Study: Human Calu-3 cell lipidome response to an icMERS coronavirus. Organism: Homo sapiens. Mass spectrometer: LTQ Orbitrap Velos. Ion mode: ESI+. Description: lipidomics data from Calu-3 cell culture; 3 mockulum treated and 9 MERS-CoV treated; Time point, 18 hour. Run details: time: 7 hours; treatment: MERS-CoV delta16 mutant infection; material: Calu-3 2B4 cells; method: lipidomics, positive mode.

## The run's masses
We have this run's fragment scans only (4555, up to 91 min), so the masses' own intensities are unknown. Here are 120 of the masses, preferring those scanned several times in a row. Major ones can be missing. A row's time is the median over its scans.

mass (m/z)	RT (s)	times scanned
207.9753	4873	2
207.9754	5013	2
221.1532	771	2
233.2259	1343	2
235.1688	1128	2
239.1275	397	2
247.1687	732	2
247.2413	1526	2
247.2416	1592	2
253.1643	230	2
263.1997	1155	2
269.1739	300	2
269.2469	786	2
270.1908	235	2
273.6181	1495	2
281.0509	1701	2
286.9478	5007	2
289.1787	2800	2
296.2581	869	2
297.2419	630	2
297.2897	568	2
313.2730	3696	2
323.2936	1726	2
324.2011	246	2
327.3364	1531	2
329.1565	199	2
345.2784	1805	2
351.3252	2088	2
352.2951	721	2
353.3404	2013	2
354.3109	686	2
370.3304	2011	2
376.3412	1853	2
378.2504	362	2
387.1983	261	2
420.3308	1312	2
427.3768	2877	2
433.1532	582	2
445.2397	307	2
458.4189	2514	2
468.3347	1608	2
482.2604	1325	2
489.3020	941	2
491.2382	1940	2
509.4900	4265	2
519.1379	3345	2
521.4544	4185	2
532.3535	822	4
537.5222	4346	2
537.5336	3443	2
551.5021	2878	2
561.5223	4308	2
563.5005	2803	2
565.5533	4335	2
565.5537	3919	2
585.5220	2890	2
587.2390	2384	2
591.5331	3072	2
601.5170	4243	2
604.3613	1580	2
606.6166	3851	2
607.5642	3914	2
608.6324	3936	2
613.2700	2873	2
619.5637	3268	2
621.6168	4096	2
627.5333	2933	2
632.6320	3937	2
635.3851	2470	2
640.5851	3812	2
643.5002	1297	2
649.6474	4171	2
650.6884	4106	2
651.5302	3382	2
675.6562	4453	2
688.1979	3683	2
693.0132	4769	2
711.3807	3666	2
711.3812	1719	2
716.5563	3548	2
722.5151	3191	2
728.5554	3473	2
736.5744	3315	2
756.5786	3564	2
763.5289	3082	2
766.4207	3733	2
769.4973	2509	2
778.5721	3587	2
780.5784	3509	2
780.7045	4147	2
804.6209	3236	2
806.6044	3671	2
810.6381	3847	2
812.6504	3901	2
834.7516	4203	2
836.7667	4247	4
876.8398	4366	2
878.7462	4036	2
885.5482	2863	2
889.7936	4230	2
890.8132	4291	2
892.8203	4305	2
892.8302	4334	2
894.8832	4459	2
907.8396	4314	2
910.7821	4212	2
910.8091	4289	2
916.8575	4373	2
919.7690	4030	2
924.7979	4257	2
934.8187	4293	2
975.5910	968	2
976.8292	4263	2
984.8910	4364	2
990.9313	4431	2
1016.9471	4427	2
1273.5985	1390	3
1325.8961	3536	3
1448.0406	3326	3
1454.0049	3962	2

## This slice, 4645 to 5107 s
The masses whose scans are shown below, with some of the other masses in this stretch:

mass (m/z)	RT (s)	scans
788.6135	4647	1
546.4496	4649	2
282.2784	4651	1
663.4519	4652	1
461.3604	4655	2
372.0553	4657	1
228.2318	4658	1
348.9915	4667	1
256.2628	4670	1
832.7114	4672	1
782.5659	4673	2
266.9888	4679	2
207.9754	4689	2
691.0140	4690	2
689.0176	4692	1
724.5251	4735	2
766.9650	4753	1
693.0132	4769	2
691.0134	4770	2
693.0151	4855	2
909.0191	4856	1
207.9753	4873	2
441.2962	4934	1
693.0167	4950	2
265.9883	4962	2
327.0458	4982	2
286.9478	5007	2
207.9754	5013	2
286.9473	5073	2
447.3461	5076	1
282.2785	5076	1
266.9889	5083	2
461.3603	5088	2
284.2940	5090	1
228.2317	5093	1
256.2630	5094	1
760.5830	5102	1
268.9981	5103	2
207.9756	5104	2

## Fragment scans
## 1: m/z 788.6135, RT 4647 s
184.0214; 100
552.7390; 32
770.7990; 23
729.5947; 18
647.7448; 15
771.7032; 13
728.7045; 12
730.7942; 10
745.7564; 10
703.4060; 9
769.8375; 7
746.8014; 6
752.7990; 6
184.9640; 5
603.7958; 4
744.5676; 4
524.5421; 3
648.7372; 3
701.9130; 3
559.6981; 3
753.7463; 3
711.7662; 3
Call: Ion formula probably C44H87NO8P+.

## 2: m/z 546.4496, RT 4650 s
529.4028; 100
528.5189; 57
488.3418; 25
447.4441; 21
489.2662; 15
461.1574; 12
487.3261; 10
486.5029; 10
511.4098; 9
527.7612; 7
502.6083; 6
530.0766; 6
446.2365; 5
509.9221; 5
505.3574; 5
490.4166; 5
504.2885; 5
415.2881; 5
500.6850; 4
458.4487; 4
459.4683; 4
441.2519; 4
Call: Ion formula probably C34H60NO4+. This scan alone may not settle the call. Some main peaks are unassigned, so the spectrum may be mixed.

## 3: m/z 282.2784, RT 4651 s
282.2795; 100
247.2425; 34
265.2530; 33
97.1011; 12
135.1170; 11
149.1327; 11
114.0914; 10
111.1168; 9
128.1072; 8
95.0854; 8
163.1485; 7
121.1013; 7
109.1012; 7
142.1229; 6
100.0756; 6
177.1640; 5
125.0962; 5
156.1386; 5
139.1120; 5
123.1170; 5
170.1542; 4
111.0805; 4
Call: A weak lead: FA 18:1 amide, C18H35NO, [M+H]+. Confidence 0.61.
Peak assignments: 95.0854 C7H11+ loss of C11H25NO; 97.1011 C7H13+ loss of C11H23NO; 100.0756 C5H10NO+ loss of C13H26; 109.1012 C8H13+ loss of C10H23NO; 111.0805 C7H11O+ loss of C11H25N; 111.1168 C8H15+ loss of C10H21NO; 114.0914 C6H12NO+ loss of C12H24; 121.1013 C9H13+; 123.1170 C9H15+ loss of C9H21NO; 125.0962 C8H13O+ loss of C10H23N; 128.1072 C7H14NO+ loss of C11H22; 135.1170 C10H15+; 139.1120 C9H15O+ loss of C9H21N; 142.1229 C8H16NO+ loss of C10H20; 149.1327 C11H17+; 156.1386 C9H18NO+ loss of C9H18; 170.1542 C10H20NO+ loss of C8H16; 247.2425 C18H31+ loss of H2O + NH3; 265.2530 C18H33O+ loss of NH3; 282.2795 C18H36NO+ (precursor)

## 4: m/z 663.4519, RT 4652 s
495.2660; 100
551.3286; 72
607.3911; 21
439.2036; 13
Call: [M+H]+ of C42H63O4P; best candidate, uncertain: Tris(2,4-di-tert-butylphenyl)phosphate, CC(C)(C)c1ccc(OP(=O)(Oc2ccc(C(C)(C)C)cc2C(C)(C)C)Oc2ccc(C(C)(C)C)cc2C(C)(C)C)c(C(C)(C)C)c1. Confidence 0.54. Class: Organic phosphoric acids and derivatives.
Possible structures for C42H63O4P [M+H]+ (probability): Tris(2,4-di-tert-butylphenyl)phosphate, CC(C)(C)c1ccc(OP(=O)(Oc2ccc(C(C)(C)C)cc2C(C)(C)C)Oc2ccc(C(C)(C)C)cc2C(C)(C)C)c(C(C)(C)C)c1 (0.54); tris(3,5-ditert-butylphenyl) phosphate, CC(C)(C)c1cc(OP(=O)(Oc2cc(C(C)(C)C)cc(C(C)(C)C)c2)Oc2cc(C(C)(C)C)cc(C(C)(C)C)c2)cc(C(C)(C)C)c1 (0.04); something else (0.42)
Peak assignments: 439.2036 C26H32O4P+; 495.2660 C30H40O4P+ loss of C12H24; 551.3286 C34H48O4P+ loss of C8H16; 607.3911 C38H56O4P+ loss of C4H8

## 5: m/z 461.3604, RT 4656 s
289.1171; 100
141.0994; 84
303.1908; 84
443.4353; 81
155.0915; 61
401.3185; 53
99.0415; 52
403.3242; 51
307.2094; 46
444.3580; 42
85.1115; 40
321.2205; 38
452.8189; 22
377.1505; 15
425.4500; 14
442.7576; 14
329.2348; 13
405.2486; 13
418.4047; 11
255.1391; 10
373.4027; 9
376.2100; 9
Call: Ion formula probably C29H49O4+. This scan alone may not settle the call. Some main peaks are unassigned, so the spectrum may be mixed.

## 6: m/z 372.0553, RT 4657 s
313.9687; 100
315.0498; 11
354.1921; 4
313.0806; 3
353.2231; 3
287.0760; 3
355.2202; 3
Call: Likely inorganic or metal-containing ion. This scan alone may not settle the call. Confidence 0.78.

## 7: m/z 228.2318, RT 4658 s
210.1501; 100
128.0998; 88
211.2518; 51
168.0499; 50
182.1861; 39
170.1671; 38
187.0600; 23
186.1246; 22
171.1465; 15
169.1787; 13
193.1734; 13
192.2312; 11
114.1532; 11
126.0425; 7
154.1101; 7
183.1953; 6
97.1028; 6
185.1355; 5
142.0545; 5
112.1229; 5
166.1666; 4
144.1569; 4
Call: Ion formula probably C14H30NO+. This scan alone may not settle the call. Some main peaks are unassigned, so the spectrum may be mixed.

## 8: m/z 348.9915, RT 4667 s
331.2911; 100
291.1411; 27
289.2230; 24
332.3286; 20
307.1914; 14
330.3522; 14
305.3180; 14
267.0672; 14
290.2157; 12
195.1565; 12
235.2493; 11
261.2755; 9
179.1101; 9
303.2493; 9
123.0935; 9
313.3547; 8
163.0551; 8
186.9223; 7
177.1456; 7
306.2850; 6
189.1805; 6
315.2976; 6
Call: Unknown.

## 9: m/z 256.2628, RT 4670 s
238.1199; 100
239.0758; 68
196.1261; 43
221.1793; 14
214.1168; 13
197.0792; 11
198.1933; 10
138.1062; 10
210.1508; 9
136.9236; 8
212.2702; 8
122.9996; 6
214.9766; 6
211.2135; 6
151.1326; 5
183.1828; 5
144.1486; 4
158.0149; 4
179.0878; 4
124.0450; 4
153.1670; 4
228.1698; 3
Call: Ion formula probably C16H34NO+. Some main peaks are unassigned, so the spectrum may be mixed.

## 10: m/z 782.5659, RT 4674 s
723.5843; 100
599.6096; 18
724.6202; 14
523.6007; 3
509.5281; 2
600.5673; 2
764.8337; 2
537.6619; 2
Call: The ion is C42H82NNaO8P+. This scan alone may not settle the call.

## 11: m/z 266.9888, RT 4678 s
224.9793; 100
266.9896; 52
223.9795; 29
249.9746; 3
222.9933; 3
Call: Likely inorganic or metal-containing ion. Confidence 0.80.

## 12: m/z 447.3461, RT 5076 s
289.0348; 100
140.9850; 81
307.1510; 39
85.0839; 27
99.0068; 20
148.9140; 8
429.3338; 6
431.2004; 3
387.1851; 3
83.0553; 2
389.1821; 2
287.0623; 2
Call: Ion formula probably C28H47O4+. This scan alone may not settle the call. Some main peaks are unassigned, so the spectrum may be mixed.

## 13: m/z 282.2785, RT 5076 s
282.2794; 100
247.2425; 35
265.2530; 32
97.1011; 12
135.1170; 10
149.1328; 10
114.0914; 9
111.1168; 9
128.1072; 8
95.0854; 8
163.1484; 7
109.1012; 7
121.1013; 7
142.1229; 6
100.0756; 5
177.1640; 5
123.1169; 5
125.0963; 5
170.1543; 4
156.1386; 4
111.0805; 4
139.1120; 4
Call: A weak lead: FA 18:1 amide, C18H35NO, [M+H]+. Confidence 0.61.
Peak assignments: 95.0854 C7H11+ loss of C11H25NO; 97.1011 C7H13+ loss of C11H23NO; 100.0756 C5H10NO+ loss of C13H26; 109.1012 C8H13+ loss of C10H23NO; 111.0805 C7H11O+ loss of C11H25N; 111.1168 C8H15+ loss of C10H21NO; 114.0914 C6H12NO+ loss of C12H24; 121.1013 C9H13+; 123.1169 C9H15+ loss of C9H21NO; 125.0963 C8H13O+ loss of C10H23N; 128.1072 C7H14NO+ loss of C11H22; 135.1170 C10H15+; 139.1120 C9H15O+ loss of C9H21N; 142.1229 C8H16NO+ loss of C10H20; 149.1328 C11H17+; 156.1386 C9H18NO+ loss of C9H18; 170.1543 C10H20NO+ loss of C8H16; 247.2425 C18H31+ loss of H2O + NH3; 265.2530 C18H33O+ loss of NH3; 282.2794 C18H36NO+ (precursor)

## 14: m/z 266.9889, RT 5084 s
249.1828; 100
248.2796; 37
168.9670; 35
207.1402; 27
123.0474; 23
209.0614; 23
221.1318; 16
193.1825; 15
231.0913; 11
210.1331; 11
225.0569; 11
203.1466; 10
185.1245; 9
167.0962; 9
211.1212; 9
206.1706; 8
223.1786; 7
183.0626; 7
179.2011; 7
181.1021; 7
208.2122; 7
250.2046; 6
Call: Likely inorganic or metal-containing ion. This scan alone may not settle the call. Confidence 0.78.

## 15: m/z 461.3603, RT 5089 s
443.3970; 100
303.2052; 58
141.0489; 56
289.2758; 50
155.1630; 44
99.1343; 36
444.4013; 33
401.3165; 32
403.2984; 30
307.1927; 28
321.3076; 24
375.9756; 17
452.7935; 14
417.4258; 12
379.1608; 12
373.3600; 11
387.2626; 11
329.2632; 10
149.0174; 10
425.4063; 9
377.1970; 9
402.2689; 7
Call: Ion formula probably C29H49O4+. This scan alone may not settle the call. Some main peaks are unassigned, so the spectrum may be mixed.

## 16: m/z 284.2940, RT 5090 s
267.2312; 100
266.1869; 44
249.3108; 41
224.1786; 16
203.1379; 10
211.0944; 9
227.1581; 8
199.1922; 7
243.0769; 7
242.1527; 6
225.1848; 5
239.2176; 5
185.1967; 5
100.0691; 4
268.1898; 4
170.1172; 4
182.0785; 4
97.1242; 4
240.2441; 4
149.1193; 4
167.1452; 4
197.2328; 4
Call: Ion formula probably C18H38NO+. Some main peaks are unassigned, so the spectrum may be mixed.

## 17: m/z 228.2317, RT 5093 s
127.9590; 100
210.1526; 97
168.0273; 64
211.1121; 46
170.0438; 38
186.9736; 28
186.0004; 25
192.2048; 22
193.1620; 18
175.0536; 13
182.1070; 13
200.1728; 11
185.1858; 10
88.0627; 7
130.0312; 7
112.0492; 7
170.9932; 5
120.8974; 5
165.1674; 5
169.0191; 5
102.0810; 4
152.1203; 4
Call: Ion formula probably C14H30NO+. Some main peaks are unassigned, so the spectrum may be mixed.

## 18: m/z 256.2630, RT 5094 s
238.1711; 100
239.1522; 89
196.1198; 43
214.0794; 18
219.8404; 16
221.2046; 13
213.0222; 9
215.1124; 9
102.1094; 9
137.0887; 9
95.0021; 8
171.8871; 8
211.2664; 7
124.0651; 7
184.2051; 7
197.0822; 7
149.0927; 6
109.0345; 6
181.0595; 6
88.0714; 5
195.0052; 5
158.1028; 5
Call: Ion formula probably C16H34NO+. This scan alone may not settle the call. Some main peaks are unassigned, so the spectrum may be mixed.

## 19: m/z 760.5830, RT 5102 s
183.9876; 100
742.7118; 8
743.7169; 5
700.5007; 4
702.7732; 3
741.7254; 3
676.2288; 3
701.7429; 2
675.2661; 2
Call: The ion is C42H83NO8P+. This scan alone may not settle the call.

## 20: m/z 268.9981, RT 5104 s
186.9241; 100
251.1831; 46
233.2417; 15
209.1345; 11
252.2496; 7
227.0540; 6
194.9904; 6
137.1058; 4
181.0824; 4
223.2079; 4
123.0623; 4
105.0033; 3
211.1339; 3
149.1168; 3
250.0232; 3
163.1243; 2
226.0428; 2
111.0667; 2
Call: Likely salt cluster ion: C6H9O6Na4+. This scan alone may not settle the call. Confidence 0.95.

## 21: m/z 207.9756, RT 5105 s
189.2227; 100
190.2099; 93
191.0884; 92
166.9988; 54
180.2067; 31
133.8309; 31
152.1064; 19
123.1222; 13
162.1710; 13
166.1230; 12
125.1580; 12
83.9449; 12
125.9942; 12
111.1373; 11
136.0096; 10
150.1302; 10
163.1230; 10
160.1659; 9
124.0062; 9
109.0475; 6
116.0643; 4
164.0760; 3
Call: Unknown.

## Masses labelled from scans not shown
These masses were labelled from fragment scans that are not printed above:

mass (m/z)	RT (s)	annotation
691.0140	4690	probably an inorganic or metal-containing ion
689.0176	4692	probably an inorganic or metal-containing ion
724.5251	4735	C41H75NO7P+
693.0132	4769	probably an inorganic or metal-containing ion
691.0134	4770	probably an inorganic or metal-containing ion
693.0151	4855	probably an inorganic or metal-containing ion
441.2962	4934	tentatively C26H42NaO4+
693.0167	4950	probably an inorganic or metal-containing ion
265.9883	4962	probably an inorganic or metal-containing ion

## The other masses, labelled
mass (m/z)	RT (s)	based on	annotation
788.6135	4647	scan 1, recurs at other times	tentatively C44H87NO8P+ (perhaps background, or a peak's tail)
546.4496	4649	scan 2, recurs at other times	tentatively C34H60NO4+ (the spectrum may be mixed) (perhaps background, or a peak's tail)
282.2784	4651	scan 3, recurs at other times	tentatively FA 18:1 amide, C18H35NO [M+H]+, usually a lab contaminant (perhaps background, or a peak's tail)
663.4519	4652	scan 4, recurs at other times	tentatively Tris(2,4-di-tert-butylphenyl)phosphate, C42H63O4P [M+H]+, usually a lab contaminant (perhaps background, or a peak's tail)
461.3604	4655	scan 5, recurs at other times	tentatively C29H49O4+ (the spectrum may be mixed) (perhaps background, or a peak's tail)
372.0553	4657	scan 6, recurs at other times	probably an inorganic or metal-containing ion (perhaps background, or a peak's tail)
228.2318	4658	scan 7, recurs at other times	tentatively C14H30NO+ (the spectrum may be mixed) (perhaps background, or a peak's tail)
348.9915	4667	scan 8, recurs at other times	unknown (perhaps background, or a peak's tail)
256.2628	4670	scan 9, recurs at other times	tentatively C16H34NO+ (the spectrum may be mixed) (perhaps background, or a peak's tail)
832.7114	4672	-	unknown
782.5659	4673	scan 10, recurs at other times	probably C42H82NNaO8P+ (perhaps background, or a peak's tail)
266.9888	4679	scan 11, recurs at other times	probably an inorganic or metal-containing ion (perhaps background, or a peak's tail)
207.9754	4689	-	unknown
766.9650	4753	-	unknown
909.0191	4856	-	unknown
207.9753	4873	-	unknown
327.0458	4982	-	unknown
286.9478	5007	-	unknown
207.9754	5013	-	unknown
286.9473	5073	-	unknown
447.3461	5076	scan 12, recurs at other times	tentatively C28H47O4+ (the spectrum may be mixed) (perhaps background, or a peak's tail)
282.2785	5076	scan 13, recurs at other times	tentatively FA 18:1 amide, C18H35NO [M+H]+, usually a lab contaminant (perhaps background, or a peak's tail)
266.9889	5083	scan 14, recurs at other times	probably an inorganic or metal-containing ion (perhaps background, or a peak's tail)
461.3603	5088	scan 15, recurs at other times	tentatively C29H49O4+ (the spectrum may be mixed) (perhaps background, or a peak's tail)
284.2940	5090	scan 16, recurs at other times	tentatively C18H38NO+ (the spectrum may be mixed) (perhaps background, or a peak's tail)
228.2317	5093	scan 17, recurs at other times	tentatively C14H30NO+ (the spectrum may be mixed) (perhaps background, or a peak's tail)
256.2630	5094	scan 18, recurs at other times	tentatively C16H34NO+ (the spectrum may be mixed) (perhaps background, or a peak's tail)
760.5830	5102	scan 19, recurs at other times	probably C42H83NO8P+ (perhaps background, or a peak's tail)
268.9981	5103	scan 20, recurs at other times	probably a salt cluster ion (perhaps background, or a peak's tail)
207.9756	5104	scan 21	unknown